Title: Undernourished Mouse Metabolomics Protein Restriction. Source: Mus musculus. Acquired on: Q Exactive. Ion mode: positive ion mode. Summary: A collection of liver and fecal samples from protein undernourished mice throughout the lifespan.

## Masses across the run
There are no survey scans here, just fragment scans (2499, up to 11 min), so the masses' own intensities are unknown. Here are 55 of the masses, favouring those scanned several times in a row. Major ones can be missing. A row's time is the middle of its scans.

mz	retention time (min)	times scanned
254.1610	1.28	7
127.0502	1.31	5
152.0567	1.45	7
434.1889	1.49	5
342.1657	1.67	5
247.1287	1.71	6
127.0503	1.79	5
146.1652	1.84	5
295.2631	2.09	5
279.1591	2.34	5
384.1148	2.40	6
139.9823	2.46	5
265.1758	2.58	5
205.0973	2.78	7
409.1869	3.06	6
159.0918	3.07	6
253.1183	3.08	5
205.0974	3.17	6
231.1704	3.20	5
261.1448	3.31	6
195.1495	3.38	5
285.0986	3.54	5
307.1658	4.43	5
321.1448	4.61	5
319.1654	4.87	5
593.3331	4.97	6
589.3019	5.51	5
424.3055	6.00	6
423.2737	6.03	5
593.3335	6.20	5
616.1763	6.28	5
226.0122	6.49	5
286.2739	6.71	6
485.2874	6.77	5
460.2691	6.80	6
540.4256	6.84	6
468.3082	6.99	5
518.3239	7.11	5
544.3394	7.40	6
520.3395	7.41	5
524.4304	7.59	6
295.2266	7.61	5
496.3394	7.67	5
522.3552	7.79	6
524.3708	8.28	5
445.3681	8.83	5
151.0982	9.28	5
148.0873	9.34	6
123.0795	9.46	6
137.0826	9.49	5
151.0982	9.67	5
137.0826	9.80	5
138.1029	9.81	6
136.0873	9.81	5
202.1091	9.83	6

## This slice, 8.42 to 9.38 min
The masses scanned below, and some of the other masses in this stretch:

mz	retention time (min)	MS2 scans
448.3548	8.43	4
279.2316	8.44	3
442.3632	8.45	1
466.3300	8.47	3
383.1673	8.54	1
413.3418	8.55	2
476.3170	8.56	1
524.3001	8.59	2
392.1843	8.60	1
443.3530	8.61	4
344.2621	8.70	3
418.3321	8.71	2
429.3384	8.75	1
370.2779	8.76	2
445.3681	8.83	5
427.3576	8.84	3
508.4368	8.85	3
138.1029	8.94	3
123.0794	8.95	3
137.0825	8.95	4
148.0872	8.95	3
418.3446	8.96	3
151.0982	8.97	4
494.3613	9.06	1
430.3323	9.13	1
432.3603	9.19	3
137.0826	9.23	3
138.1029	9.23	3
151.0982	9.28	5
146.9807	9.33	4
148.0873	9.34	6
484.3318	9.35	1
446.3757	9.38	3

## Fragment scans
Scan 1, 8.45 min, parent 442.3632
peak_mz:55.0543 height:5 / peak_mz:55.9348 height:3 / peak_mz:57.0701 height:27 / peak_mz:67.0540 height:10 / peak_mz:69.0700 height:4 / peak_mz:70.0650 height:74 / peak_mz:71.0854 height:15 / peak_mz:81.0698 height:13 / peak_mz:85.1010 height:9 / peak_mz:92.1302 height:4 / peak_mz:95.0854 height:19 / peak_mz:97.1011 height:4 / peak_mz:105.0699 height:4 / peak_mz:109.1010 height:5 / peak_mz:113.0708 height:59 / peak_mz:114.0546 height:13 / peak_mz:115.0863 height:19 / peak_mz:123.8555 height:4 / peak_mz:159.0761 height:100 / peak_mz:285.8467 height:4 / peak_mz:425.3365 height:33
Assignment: Ion C24H48N3O4+, likely [M+H]+ of C24H47N3O4; structure open.

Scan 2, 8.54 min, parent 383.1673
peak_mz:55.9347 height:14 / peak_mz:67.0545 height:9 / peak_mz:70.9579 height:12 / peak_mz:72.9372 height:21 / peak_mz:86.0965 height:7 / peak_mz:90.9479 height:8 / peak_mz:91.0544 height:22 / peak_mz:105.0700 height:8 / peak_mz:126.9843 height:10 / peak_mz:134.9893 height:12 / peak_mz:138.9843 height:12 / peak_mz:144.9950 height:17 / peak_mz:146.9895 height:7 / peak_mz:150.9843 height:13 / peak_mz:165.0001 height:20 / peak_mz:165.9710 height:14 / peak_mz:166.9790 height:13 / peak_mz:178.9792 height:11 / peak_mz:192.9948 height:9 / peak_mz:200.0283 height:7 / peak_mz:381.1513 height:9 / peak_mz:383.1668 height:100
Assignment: Fragments with one fitting formula: 105.0700 C8H9+, 91.0544 C7H7+, 86.0965 C5H12N+, 67.0545 C5H7+.

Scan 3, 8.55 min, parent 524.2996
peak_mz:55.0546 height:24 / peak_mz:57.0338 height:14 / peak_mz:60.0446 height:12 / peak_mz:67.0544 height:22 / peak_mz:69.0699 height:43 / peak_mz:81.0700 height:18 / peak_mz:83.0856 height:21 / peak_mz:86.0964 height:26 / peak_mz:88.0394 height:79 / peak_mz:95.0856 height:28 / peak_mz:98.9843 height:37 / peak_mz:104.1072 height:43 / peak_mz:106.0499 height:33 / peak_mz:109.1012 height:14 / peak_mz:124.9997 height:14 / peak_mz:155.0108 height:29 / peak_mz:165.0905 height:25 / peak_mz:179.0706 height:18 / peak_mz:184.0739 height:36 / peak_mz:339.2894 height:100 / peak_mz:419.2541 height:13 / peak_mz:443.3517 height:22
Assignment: [M+H]+ of LPS 18:1, C24H46NO9P.

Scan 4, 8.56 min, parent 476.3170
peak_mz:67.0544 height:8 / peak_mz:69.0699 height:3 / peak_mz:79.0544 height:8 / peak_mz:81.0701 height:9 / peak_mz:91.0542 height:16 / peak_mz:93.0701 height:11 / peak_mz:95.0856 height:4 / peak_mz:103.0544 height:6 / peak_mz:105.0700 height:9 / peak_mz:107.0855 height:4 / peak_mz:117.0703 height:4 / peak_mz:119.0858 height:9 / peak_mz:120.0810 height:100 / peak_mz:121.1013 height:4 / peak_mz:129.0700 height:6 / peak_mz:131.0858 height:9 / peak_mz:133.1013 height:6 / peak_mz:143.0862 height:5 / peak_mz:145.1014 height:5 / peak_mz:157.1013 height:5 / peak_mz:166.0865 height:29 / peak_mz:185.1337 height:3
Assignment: FA 22:6 amide of phenylalanine, C31H41NO3, [M+H]+ (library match). Double-bond position and branching are not determined.

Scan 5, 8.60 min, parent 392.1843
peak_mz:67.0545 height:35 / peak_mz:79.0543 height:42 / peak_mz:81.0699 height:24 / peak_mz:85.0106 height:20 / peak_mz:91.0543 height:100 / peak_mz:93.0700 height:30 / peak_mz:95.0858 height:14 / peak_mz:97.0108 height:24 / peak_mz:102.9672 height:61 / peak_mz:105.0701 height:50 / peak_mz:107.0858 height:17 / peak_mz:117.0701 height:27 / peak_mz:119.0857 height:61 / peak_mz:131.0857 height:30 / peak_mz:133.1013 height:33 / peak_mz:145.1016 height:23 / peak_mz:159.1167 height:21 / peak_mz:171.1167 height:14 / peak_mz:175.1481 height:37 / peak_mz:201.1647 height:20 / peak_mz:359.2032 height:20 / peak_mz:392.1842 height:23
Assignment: Fragments with one fitting formula: 119.0857 C9H11+, 105.0701 C8H9+, 91.0543 C7H7+, 79.0543 C6H7+, 67.0545 C5H7+.

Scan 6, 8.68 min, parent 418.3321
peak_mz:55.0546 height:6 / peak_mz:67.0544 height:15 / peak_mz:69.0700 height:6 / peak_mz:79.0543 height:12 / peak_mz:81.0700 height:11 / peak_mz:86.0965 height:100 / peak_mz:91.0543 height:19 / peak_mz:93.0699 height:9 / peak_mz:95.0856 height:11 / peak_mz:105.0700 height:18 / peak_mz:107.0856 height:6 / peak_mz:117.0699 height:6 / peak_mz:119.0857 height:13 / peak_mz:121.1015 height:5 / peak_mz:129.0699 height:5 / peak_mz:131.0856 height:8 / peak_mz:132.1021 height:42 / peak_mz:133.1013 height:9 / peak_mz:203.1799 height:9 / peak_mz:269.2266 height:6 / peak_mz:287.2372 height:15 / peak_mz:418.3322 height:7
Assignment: Ion C26H44NO3+, likely [M+H]+ of C26H43NO3; structure open. Likely class: Carboxylic acids and derivatives.

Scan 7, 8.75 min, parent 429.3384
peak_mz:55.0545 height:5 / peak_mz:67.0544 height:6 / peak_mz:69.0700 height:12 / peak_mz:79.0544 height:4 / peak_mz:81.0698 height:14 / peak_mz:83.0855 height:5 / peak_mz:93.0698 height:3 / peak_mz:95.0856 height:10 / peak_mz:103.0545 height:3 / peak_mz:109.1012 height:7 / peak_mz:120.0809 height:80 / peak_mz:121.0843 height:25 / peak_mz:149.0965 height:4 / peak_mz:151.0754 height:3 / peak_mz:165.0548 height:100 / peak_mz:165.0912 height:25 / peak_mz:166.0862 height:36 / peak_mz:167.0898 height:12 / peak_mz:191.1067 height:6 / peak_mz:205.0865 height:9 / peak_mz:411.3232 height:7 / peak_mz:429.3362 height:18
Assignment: Fragments with one fitting formula: 120.0809 C8H10N+, 109.1012 C8H13+, 95.0856 C7H11+, 81.0698 C6H9+, 69.0700 C5H9+.

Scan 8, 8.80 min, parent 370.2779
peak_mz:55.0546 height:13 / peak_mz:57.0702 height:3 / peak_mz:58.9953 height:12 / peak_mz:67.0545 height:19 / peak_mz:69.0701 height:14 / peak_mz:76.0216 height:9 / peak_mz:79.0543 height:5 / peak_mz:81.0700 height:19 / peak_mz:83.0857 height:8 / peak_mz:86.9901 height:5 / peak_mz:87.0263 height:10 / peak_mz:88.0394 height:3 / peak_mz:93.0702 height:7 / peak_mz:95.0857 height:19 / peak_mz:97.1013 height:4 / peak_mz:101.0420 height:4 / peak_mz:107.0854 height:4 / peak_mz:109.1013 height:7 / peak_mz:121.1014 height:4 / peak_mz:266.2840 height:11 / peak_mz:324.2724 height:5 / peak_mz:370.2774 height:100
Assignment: Fragment formulas: 95.0857 C7H11+, 81.0700 C6H9+, 69.0701 C5H9+, 67.0545 C5H7+, 58.9953 C2H3S+, 55.0546 C4H7+. Ion formula probably C21H40NO2S+.
Chance of each structure for C21H39NO2S [M+H]+: 16% CCCCCCCCC=CCCCCCCCC1NC(C(=O)O)CS1 (in silico) | 84% other

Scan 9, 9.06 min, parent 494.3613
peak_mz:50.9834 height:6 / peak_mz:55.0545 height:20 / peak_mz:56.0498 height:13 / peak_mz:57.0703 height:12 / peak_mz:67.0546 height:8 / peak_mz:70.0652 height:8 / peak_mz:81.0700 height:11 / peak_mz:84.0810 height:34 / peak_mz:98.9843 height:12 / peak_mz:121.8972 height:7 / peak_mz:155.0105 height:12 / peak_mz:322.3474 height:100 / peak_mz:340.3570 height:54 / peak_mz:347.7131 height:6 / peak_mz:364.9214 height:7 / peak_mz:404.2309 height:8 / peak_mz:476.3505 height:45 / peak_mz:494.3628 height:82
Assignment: Precursor loses H2O to 476.3505. Probably LPE O-20:1, C25H52NO6P, as [M+H]+.

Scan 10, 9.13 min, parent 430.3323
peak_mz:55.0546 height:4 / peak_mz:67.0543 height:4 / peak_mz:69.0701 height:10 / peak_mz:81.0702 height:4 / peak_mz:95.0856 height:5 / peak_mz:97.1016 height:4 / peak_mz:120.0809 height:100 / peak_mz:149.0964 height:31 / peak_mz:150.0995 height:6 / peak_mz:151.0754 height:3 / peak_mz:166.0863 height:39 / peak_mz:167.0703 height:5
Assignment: Ion C27H44NO3+, likely [M+H]+ of C27H43NO3; structure open. Likely class: Carboxylic acids and derivatives.

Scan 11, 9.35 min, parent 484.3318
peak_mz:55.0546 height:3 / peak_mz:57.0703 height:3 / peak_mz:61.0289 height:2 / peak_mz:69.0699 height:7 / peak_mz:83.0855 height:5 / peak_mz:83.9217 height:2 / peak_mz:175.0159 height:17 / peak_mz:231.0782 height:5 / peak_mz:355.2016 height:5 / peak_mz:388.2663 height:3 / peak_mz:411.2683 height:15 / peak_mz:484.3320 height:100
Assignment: Fragments with one fitting formula: 83.0855 C6H11+, 69.0699 C5H9+, 61.0289 C2H5O2+, 57.0703 C4H9+, 55.0546 C4H7+. Candidate ion formulas, none certain: C23H52NO5P2+, score 0.08.

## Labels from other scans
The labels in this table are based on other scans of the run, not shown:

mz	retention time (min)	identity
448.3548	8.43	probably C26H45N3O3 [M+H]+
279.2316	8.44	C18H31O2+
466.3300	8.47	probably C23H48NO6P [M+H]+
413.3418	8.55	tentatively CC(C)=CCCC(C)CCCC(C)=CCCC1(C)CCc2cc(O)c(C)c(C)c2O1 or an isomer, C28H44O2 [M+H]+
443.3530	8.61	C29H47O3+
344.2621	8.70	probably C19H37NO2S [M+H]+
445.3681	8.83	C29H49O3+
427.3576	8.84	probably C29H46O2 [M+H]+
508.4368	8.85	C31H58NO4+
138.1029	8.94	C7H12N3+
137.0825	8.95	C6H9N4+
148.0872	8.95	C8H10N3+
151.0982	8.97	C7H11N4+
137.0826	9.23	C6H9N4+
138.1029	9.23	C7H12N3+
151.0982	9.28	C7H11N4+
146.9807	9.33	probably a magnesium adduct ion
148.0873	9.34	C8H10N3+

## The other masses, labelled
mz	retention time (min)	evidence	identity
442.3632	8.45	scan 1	probably C24H47N3O4 [M+H]+
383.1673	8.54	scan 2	no label
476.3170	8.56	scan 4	putatively FA 22:6 amide of phenylalanine, C31H41NO3 [M+H]+
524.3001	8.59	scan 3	LPS 18:1, C24H46NO9P [M+H]+
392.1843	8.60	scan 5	no label
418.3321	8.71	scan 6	probably C26H43NO3 [M+H]+
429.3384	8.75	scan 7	no label
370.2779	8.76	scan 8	tentatively C21H40NO2S+
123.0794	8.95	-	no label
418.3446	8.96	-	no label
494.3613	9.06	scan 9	likely LPE O-20:1, C25H52NO6P [M+H]+
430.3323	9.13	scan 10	probably C27H43NO3 [M+H]+
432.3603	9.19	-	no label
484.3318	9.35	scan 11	no label
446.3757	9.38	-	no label